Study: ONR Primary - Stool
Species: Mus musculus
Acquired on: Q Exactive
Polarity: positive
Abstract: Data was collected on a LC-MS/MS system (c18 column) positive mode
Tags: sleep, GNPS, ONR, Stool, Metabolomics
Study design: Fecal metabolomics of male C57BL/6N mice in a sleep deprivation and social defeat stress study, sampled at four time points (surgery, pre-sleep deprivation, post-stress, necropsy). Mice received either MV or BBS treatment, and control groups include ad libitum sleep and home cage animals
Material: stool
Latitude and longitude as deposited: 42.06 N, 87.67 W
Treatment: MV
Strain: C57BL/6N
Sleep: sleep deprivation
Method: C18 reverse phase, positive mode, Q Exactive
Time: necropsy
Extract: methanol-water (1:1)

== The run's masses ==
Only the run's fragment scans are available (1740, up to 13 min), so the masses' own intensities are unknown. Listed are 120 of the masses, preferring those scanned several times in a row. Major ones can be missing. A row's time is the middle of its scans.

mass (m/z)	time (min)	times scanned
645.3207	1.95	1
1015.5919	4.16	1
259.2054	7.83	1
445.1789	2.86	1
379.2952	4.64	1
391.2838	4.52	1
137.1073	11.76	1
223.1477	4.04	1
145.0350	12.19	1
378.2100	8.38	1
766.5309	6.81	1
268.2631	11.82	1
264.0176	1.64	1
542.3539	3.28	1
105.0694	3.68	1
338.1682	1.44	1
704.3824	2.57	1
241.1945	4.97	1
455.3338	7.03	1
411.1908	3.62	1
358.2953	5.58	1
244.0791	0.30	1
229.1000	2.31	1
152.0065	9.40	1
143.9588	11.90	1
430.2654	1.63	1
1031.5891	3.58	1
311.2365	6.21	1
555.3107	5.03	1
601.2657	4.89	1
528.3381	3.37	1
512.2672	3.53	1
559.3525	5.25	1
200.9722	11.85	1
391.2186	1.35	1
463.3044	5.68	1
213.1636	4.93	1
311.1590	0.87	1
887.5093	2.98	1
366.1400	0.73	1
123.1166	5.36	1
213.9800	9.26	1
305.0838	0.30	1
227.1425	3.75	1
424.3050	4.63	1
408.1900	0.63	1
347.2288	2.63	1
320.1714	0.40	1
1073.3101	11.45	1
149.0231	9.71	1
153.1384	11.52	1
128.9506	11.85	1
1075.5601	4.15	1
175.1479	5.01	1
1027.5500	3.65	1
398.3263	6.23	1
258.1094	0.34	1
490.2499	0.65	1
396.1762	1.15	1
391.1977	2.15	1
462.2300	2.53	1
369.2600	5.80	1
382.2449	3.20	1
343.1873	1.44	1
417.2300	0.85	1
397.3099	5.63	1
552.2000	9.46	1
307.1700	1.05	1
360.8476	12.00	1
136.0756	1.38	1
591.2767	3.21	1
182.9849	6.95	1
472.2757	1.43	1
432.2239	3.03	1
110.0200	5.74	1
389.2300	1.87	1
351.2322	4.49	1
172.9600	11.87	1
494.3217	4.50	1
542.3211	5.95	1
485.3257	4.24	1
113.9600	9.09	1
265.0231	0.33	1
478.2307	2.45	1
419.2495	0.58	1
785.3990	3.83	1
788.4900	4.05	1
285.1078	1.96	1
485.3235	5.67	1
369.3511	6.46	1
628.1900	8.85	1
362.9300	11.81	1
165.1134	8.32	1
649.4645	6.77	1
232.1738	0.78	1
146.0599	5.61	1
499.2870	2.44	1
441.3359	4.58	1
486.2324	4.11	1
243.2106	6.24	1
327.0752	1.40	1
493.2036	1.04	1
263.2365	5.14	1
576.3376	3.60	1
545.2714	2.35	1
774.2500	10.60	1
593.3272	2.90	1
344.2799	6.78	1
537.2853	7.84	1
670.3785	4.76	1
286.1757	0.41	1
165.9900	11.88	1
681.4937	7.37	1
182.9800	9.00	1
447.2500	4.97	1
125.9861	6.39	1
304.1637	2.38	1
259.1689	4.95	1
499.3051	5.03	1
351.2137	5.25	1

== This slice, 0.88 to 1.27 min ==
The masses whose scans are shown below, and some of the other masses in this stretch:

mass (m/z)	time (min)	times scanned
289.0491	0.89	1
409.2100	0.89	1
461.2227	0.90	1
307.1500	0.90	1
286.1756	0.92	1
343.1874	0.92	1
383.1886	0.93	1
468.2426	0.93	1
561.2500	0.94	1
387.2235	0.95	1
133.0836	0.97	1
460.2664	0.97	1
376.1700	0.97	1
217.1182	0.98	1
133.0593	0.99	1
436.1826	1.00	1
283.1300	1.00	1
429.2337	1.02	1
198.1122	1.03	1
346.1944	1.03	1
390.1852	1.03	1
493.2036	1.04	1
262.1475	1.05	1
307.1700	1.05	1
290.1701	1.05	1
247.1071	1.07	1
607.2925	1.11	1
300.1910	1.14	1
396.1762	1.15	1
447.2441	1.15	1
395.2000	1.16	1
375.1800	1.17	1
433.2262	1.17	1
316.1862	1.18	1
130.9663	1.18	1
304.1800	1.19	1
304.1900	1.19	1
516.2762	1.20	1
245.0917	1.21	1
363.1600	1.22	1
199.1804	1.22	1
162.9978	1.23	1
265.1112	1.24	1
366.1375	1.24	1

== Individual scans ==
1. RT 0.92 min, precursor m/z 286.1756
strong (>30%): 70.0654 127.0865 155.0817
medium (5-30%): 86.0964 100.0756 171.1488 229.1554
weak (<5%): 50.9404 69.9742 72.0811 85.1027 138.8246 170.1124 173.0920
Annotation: Ion C13H24N3O4+, likely [M+H]+ of C13H23N3O4; structure open. Estimated probability 0.98.
Peaks: 70.0654: C4H8N+ | 86.0964: C5H12N+ | 100.0756: C5H10NO+ | 127.0865: C6H11N2O+ | 155.0817: C7H11N2O2+ | 171.1488: C9H19N2O+ | 229.1554: C11H21N2O3+ (C2H3NO lost)
Chance of each structure for C13H23N3O4 [M+H]+: Gly-Pro-Ile, CCC(C)C(NC(=O)C1CCCN1C(=O)CN)C(=O)O 0.08 | Gly-Pro-Leu, CC(C)CC(NC(=O)C1CCCN1C(=O)CN)C(=O)O 0.08 | not listed 0.84

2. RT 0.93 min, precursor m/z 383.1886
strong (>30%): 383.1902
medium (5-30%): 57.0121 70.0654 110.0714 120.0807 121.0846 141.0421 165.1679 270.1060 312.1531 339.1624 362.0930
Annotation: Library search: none. No confident formula. Small ions: 120.0807 C8H10N+, 110.0714 C5H8N3+, 70.0654 C4H8N+.

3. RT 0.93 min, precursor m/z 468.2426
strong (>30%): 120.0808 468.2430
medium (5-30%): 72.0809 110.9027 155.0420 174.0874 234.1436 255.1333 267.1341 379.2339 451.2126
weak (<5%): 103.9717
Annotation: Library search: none. No confident formula. Small ions: 120.0808 C8H10N+, 72.0809 C4H10N+.

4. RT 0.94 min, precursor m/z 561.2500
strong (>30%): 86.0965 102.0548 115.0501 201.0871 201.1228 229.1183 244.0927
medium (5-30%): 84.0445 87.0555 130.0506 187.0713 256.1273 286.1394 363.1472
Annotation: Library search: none. No confident formula. Small ions: 115.0501 C4H7N2O2+, 102.0548 C4H8NO2+, 87.0555 C3H7N2O+, 86.0965 C5H12N+, 84.0445 C4H6NO+.

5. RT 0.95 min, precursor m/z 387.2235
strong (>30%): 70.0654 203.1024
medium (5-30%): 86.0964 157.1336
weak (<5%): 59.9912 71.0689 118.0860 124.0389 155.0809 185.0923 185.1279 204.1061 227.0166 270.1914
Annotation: Ion C17H31N4O6+, likely [M+H]+ of C17H30N4O6; structure open. Estimated probability 0.99. Class: Polypeptides.
Peaks: 70.0654: C4H8N+ | 86.0964: C5H12N+ | 157.1336: C8H17N2O+ | 203.1024: C8H15N2O4+

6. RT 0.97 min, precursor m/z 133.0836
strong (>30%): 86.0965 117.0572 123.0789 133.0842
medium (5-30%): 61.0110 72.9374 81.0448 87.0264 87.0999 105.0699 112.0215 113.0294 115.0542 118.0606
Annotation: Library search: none. No confident formula.

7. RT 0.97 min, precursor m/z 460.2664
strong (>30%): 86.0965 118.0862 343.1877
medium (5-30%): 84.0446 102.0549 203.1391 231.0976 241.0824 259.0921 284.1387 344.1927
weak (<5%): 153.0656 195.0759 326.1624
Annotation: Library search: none. No confident formula. Small ions: 118.0862 C5H12NO2+, 102.0549 C4H8NO2+, 86.0965 C5H12N+, 84.0446 C4H6NO+.

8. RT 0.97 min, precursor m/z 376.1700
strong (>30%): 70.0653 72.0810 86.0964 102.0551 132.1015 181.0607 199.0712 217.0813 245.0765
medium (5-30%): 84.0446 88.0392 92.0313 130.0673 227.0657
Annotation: Ion C15H26N3O8+, likely [M+H]+ of C15H25N3O8; structure open. Estimated probability 0.95.
Peaks: 70.0653: C4H8N+ | 72.0810: C4H10N+ | 84.0446: C4H6NO+ | 86.0964: C5H12N+ | 88.0392: C3H6NO2+ | 102.0551: C4H8NO2+ | 132.1015: C6H14NO2+ | 181.0607: C8H9N2O3+ | 199.0712: C8H11N2O4+ | 217.0813: C8H13N2O5+ | 227.0657: C9H11N2O5+ | 245.0765: C9H13N2O6+
Chance of each structure for C15H25N3O8 [M+H]+: Asp-Glu-Leu, CC(C)CC(NC(=O)C(CCC(=O)O)NC(=O)C(N)CC(=O)O)C(=O)O 0.10 | Asp-Glu-Ile, CCC(C)C(NC(=O)C(CCC(=O)O)NC(=O)C(N)CC(=O)O)C(=O)O 0.07 | Glu-Asp-Ile, CCC(C)C(NC(=O)C(CC(=O)O)NC(=O)C(N)CCC(=O)O)C(=O)O 0.04 | not listed 0.79

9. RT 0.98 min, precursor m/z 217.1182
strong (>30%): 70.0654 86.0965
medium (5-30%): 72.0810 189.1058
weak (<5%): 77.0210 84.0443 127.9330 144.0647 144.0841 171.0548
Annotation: [M+H]+ of C9H16N2O4; a weak lead is prolylthreonine, CC(O)C(NC(=O)C1CCCN1)C(=O)O or something close to it. Estimated probability 0.70. Class: Carboxylic acids and derivatives.
Peaks: 70.0654: C4H8N+ | 72.0810: C4H10N+ | 84.0443: C4H6NO+ | 86.0965: C5H12N+ | 144.0647: C6H10NO3+ (C3H7NO lost)

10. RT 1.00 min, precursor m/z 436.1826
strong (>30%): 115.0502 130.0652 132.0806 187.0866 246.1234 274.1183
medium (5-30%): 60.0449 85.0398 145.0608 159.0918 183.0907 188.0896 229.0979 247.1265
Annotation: Ion formula probably C19H26N5O7+. Estimated probability 0.56.
Peaks: 60.0449: C2H6NO+ | 85.0398: C3H5N2O+ | 115.0502: C4H7N2O2+ | 130.0652: C9H8N+ | 132.0806: C9H10N+ | 145.0608: C5H9N2O3+ | 159.0918: C10H11N2+ | 183.0907: C12H11N2+ | 187.0866: C11H11N2O+ | 229.0979: C13H13N2O2+ | 246.1234: C13H16N3O2+ | 274.1183: C14H16N3O3+

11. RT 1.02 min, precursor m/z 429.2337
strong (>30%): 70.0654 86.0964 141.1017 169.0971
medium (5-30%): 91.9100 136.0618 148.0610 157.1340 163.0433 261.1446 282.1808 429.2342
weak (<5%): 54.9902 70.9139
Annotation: Ion C19H33N4O7+, likely [M+H]+ of C19H32N4O7; structure open. Estimated probability 0.98. Class: Polypeptides.
Peaks: 70.0654: C4H8N+ | 86.0964: C5H12N+ | 141.1017: C7H13N2O+ | 148.0610: C5H10NO4+ | 157.1340: C8H17N2O+ | 169.0971: C8H13N2O2+ | 261.1446: C11H21N2O5+ | 282.1808: C14H24N3O3+ | 429.2342: C19H33N4O7+ precursor
Chance of each structure for C19H32N4O7 [M+H]+: CC(C)CC(NC(=O)C(C)NC(=O)C1CCCN1)C(=O)NC(CCC(=O)O)C(=O)O (in silico) 0.13 | CCC(C)C(NC(=O)C(C)NC(=O)C1CCCN1)C(=O)NC(CCC(=O)O)C(=O)O (in silico) 0.05 | not listed 0.82

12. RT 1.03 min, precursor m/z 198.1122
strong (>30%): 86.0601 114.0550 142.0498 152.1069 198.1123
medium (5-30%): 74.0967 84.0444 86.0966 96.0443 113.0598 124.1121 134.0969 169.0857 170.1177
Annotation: The ion is C10H16NO3+. Estimated probability 0.99.
Peaks: 74.0967: C4H12N+ | 84.0444: C4H6NO+ | 86.0601: C4H8NO+ | 86.0966: C5H12N+ | 96.0443: C5H6NO+ | 113.0598: C6H9O2+ (C4H7NO lost) | 114.0550: C5H8NO2+ (C5H8O lost) | 124.1121: C8H14N+ (C2H2O3 lost) | 134.0969: C9H12N+ (CH2O2 + H2O lost) | 142.0498: C6H8NO3+ (C4H8 lost) | 152.1069: C9H14NO+ (CH2O2 lost) | 169.0857: C9H13O3+ (CH3N lost) | 170.1177: C9H16NO2+ (CO lost) | 198.1123: C10H16NO3+ precursor

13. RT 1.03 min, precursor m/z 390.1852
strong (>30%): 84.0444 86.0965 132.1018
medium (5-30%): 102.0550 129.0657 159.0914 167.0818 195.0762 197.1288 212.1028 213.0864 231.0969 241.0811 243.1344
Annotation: [M+H]+ of C16H27N3O8; a weak lead is Glu-Glu-Leu, CC(C)CC(NC(=O)C(CCC(=O)O)NC(=O)C(N)CCC(=O)O)C(=O)O or something close to it. Estimated probability 0.52. Class: Polypeptides.
Peaks: 84.0444: C4H6NO+ | 86.0965: C5H12N+ | 102.0550: C4H8NO2+ | 129.0657: C5H9N2O2+ | 132.1018: C6H14NO2+ | 159.0914: C10H11N2+ | 167.0818: C8H11N2O2+ | 195.0762: C9H11N2O3+ | 197.1288: C10H17N2O2+ | 212.1028: C9H14N3O3+ | 213.0864: C9H13N2O4+ | 231.0969: C9H15N2O5+ | 241.0811: C10H13N2O5+ | 243.1344: C11H19N2O4+
Chance of each structure for C16H27N3O8 [M+H]+: Glu-Glu-Leu, CC(C)CC(NC(=O)C(CCC(=O)O)NC(=O)C(N)CCC(=O)O)C(=O)O 0.34 | Glu-Glu-Ile, CCC(C)C(NC(=O)C(CCC(=O)O)NC(=O)C(N)CCC(=O)O)C(=O)O 0.10 | not listed 0.56

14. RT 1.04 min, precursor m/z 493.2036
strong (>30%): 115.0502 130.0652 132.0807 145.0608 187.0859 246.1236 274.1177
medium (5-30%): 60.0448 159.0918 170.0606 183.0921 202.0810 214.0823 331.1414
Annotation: Ion C21H29N6O8+, likely [M+H]+ of C21H28N6O8; structure open. Estimated probability 0.98.
Peaks: 60.0448: C2H6NO+ | 115.0502: C4H7N2O2+ | 130.0652: C9H8N+ | 132.0807: C9H10N+ | 145.0608: C5H9N2O3+ | 159.0918: C10H11N2+ | 170.0606: C11H8NO+ | 183.0921: C12H11N2+ | 187.0859: C11H11N2O+ | 214.0823: C8H12N3O4+ | 246.1236: C13H16N3O2+ | 274.1177: C14H16N3O3+
Chance of each structure for C21H28N6O8 [M+H]+: NC(CO)C(=O)NC(Cc1c[nH]c2ccccc12)C(=O)NCC(=O)NC(CO)C(=O)NCC(=O)O (in silico) 0.06 | NC(CO)C(=O)NC(Cc1c[nH]c2ccccc12)C(=O)NCC(=O)NCC(=O)NC(CO)C(=O)O (in silico) 0.04 | not listed 0.90

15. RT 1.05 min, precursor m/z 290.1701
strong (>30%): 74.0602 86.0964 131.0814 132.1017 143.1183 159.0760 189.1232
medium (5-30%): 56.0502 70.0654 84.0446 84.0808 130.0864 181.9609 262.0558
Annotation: Ion C12H24N3O5+, likely [M+H]+ of C12H23N3O5; structure open. Estimated probability 0.97. Class: Carboxylic acids and derivatives.
Peaks: 56.0502: C3H6N+ | 70.0654: C4H8N+ | 74.0602: C3H8NO+ | 84.0446: C4H6NO+ | 84.0808: C5H10N+ | 86.0964: C5H12N+ | 130.0864: C6H12NO2+ | 131.0814: C5H11N2O2+ | 132.1017: C6H14NO2+ | 143.1183: C7H15N2O+ | 159.0760: C6H11N2O3+ | 189.1232: C8H17N2O3+
Chance of each structure for C12H23N3O5 [M+H]+: Thr-Gly-Leu, CC(C)CC(NC(=O)CNC(=O)C(N)C(C)O)C(=O)O 0.29 | Thr-Gly-Ile, CCC(C)C(NC(=O)CNC(=O)C(N)C(C)O)C(=O)O 0.13 | not listed 0.58

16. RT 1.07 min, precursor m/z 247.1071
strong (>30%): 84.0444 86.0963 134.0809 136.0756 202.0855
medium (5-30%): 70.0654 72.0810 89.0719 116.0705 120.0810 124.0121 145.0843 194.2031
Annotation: Ion formula probably C13H15N2O3+. Estimated probability 0.77.
Peaks: 70.0654: C4H8N+ | 72.0810: C4H10N+ | 84.0444: C4H6NO+ | 116.0705: C5H10NO2+ | 120.0810: C8H10N+ | 136.0756: C8H10NO+ | 202.0855: C12H12NO2+ (CH3NO lost)

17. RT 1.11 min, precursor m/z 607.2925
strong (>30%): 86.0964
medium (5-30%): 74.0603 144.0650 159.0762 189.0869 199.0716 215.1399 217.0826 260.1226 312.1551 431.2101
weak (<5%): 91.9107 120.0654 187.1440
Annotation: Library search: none. Candidate ion formulas, none certain: C24H43N6O12+, score 0.17. Small ions: 159.0762 C6H11N2O3+, 144.0650 C6H10NO3+, 86.0964 C5H12N+, 74.0603 C3H8NO+.

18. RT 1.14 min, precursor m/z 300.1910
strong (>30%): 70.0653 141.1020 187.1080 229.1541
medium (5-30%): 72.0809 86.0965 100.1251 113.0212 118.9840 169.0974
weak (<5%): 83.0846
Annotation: [M+H]+ of C14H25N3O4; a weak lead is Ala-Pro-Ile, CCC(C)C(NC(=O)C1CCCN1C(=O)C(C)N)C(=O)O or something close to it. Estimated probability 0.51.
Peaks: 70.0653: C4H8N+ | 72.0809: C4H10N+ | 83.0846: C6H11+ | 86.0965: C5H12N+ | 141.1020: C7H13N2O+ | 169.0974: C8H13N2O2+ | 187.1080: C8H15N2O3+ | 229.1541: C11H21N2O3+ (C3H5NO lost)

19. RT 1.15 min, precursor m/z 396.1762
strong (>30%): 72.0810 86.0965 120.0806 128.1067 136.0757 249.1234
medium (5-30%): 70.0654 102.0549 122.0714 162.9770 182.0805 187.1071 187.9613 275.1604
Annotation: Ion formula probably C18H26N3O7+. The call may need more than this one scan. Estimated probability 0.59.
Peaks: 70.0654: C4H8N+ | 72.0810: C4H10N+ | 86.0965: C5H12N+ | 102.0549: C4H8NO2+ | 120.0806: C8H10N+ | 122.0714: C6H8N3+ | 128.1067: C7H14NO+ | 136.0757: C8H10NO+ | 182.0805: C9H12NO3+ | 187.1071: C8H15N2O3+ | 249.1234: C13H17N2O3+ | 275.1604: C12H23N2O5+
Chance of each structure for C18H25N3O7 [M+H]+: Glu-Thr-Phe, CC(O)C(NC(=O)C(N)CCC(=O)O)C(=O)NC(Cc1ccccc1)C(=O)O 0.26 | not listed 0.74

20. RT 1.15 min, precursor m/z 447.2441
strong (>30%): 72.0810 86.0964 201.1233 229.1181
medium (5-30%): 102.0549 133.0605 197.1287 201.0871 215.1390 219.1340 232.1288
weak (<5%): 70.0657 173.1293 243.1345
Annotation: Ion C19H35N4O8+, likely [M+H]+ of C19H34N4O8; structure open. Estimated probability 0.98. Class: Polypeptides.
Peaks: 70.0657: C4H8N+ | 72.0810: C4H10N+ | 86.0964: C5H12N+ | 102.0549: C4H8NO2+ | 133.0605: C4H9N2O3+ | 197.1287: C10H17N2O2+ | 201.0871: C8H13N2O4+ | 201.1233: C9H17N2O3+ | 215.1390: C10H19N2O3+ | 219.1340: C9H19N2O4+ | 229.1181: C10H17N2O4+ | 232.1288: C9H18N3O4+ | 243.1345: C11H19N2O4+
Chance of each structure for C19H34N4O8 [M+H]+: CCC(C)C(NC(=O)C(CCC(=O)O)NC(=O)C(N)C(C)C)C(=O)NC(CO)C(=O)O (in silico) 0.16 | not listed 0.84

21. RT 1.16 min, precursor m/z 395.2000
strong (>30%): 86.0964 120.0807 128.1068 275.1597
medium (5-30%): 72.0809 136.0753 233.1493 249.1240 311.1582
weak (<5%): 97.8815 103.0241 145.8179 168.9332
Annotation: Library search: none. Candidate ion formulas, none certain: C20H31N2O4S+, score 0.10. Small ions: 136.0753 C8H10NO+, 128.1068 C7H14NO+, 120.0807 C8H10N+, 86.0964 C5H12N+, 72.0809 C4H10N+.

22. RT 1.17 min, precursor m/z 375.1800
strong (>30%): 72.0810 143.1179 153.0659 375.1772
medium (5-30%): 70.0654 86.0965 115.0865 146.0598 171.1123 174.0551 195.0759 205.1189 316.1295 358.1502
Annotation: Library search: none. No confident formula. Small ions: 153.0659 C7H9N2O2+, 143.1179 C7H15N2O+, 115.0865 C5H11N2O+, 86.0965 C5H12N+, 72.0810 C4H10N+, 70.0654 C4H8N+.

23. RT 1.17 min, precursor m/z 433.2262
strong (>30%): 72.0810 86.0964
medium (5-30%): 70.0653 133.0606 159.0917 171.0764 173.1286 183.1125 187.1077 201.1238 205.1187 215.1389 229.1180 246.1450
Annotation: Ion C18H33N4O8+, likely [M+H]+ of C18H32N4O8; structure open. Estimated probability 0.94. Class: Polypeptides.
Peaks: 70.0653: C4H8N+ | 72.0810: C4H10N+ | 86.0964: C5H12N+ | 133.0606: C4H9N2O3+ | 159.0917: C10H11N2+ | 171.0764: C7H11N2O3+ | 173.1286: C8H17N2O2+ | 183.1125: C9H15N2O2+ | 187.1077: C8H15N2O3+ | 201.1238: C9H17N2O3+ | 205.1187: C8H17N2O4+ | 215.1389: C10H19N2O3+ | 229.1180: C10H17N2O4+ | 246.1450: C10H20N3O4+

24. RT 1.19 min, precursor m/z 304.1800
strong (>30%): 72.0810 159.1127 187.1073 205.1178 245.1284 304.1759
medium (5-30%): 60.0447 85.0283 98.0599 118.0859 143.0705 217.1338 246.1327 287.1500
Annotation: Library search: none. No confident formula. Small ions: 159.1127 C7H15N2O2+, 118.0859 C5H12NO2+, 98.0599 C5H8NO+, 85.0283 C4H5O2+, 72.0810 C4H10N+, 60.0447 C2H6NO+.

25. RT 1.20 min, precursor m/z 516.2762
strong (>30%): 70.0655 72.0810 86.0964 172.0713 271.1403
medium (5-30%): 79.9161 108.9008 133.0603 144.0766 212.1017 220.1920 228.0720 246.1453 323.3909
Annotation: Ion C21H38N7O8+, likely [M+H]+ of C21H37N7O8; structure open. Estimated probability 0.96.
Peaks: 70.0655: C4H8N+ | 72.0810: C4H10N+ | 86.0964: C5H12N+ | 133.0603: C4H9N2O3+ | 144.0766: C5H10N3O2+ | 172.0713: C6H10N3O3+ | 271.1403: C11H19N4O4+

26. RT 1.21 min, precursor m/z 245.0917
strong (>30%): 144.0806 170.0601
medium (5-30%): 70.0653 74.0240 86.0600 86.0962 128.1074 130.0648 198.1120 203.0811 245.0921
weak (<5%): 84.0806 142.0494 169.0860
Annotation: Ion formula probably C13H13N2O3+. The call may need more than this one scan. Estimated probability 0.62.
Peaks: 70.0653: C4H8N+ | 74.0240: C2H4NO2+ | 86.0600: C4H8NO+ | 130.0648: C9H8N+ | 142.0494: C6H8NO3+ | 144.0806: C10H10N+ | 170.0601: C11H8NO+ (C2H5NO2 lost) | 203.0811: C11H11N2O2+ (C2H2O lost) | 245.0921: C13H13N2O3+ precursor

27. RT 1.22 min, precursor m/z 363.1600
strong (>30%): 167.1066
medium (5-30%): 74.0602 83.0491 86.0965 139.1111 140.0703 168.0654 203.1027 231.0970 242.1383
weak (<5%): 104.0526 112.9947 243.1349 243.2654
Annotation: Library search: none. No confident formula. Small ions: 168.0654 C8H10NO3+, 140.0703 C7H10NO2+, 86.0965 C5H12N+, 83.0491 C5H7O+, 74.0602 C3H8NO+.

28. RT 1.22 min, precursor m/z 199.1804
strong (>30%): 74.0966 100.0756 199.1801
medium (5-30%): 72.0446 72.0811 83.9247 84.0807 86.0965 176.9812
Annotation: Ion C11H23N2O+, likely [M+H]+ of C11H22N2O; structure open. Estimated probability 0.93. Class: Organic carbonic acids and derivatives.
Peaks: 72.0446: C3H6NO+ | 72.0811: C4H10N+ | 74.0966: C4H12N+ | 84.0807: C5H10N+ | 86.0965: C5H12N+ | 100.0756: C5H10NO+ (C6H13N lost) | 199.1801: C11H23N2O+ precursor
Chance of each structure for C11H22N2O [M+H]+: 3-cyclohexyl-1,1-diethylurea, CCN(CC)C(=O)NC1CCCCC1 0.20 | not listed 0.80

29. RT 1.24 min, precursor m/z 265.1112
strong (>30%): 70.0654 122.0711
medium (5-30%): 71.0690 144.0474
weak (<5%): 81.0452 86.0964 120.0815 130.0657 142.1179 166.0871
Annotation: The ion is C12H17N4OS+. Estimated probability 1.00. Class: Diazines.
Peaks: 70.0654: C4H8N+ | 122.0711: C6H8N3+ | 144.0474: C6H10NOS+

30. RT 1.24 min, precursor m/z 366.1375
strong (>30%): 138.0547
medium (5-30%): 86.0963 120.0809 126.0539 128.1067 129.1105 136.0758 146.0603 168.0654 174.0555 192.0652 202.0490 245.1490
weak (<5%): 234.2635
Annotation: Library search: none. No confident formula. Small ions: 168.0654 C8H10NO3+, 138.0547 C7H8NO2+, 136.0758 C8H10NO+, 128.1067 C7H14NO+, 120.0809 C8H10N+, 86.0963 C5H12N+.

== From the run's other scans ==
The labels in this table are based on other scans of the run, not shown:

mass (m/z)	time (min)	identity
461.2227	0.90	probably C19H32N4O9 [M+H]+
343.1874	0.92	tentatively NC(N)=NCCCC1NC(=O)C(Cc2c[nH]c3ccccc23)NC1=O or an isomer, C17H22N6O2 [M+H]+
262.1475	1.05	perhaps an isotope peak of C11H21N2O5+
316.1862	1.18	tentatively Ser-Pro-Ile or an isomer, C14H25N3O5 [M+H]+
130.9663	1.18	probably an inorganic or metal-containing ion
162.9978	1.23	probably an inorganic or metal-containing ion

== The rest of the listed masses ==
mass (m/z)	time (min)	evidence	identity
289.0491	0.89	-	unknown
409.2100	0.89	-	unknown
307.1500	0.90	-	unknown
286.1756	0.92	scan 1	probably C13H23N3O4 [M+H]+
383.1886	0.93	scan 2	unknown
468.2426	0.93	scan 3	unknown
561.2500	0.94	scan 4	unknown
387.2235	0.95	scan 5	probably C17H30N4O6 [M+H]+
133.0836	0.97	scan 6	unknown
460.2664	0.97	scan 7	unknown
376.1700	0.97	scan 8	probably C15H25N3O8 [M+H]+
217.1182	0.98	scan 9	tentatively prolylthreonine or an isomer, C9H16N2O4 [M+H]+
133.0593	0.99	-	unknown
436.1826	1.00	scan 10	tentatively C19H26N5O7+
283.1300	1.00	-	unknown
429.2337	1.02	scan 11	probably C19H32N4O7 [M+H]+
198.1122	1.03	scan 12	C10H16NO3+
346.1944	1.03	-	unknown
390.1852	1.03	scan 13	tentatively Glu-Glu-Leu or an isomer, C16H27N3O8 [M+H]+
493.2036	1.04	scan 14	probably C21H28N6O8 [M+H]+
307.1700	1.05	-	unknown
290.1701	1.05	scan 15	probably C12H23N3O5 [M+H]+
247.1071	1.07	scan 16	tentatively C13H15N2O3+
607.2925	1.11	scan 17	unknown
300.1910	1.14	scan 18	tentatively Ala-Pro-Ile or an isomer, C14H25N3O4 [M+H]+
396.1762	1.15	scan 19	tentatively C18H26N3O7+
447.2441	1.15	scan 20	probably C19H34N4O8 [M+H]+
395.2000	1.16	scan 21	unknown
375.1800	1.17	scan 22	unknown
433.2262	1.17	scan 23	probably C18H32N4O8 [M+H]+
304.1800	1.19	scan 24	unknown
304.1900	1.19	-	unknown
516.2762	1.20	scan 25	probably C21H37N7O8 [M+H]+
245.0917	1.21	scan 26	tentatively C13H13N2O3+
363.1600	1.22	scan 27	unknown
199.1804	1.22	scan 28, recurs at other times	probably C11H22N2O [M+H]+ (perhaps background, or a peak's tail)
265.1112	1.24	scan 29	C12H17N4OS+
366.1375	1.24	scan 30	unknown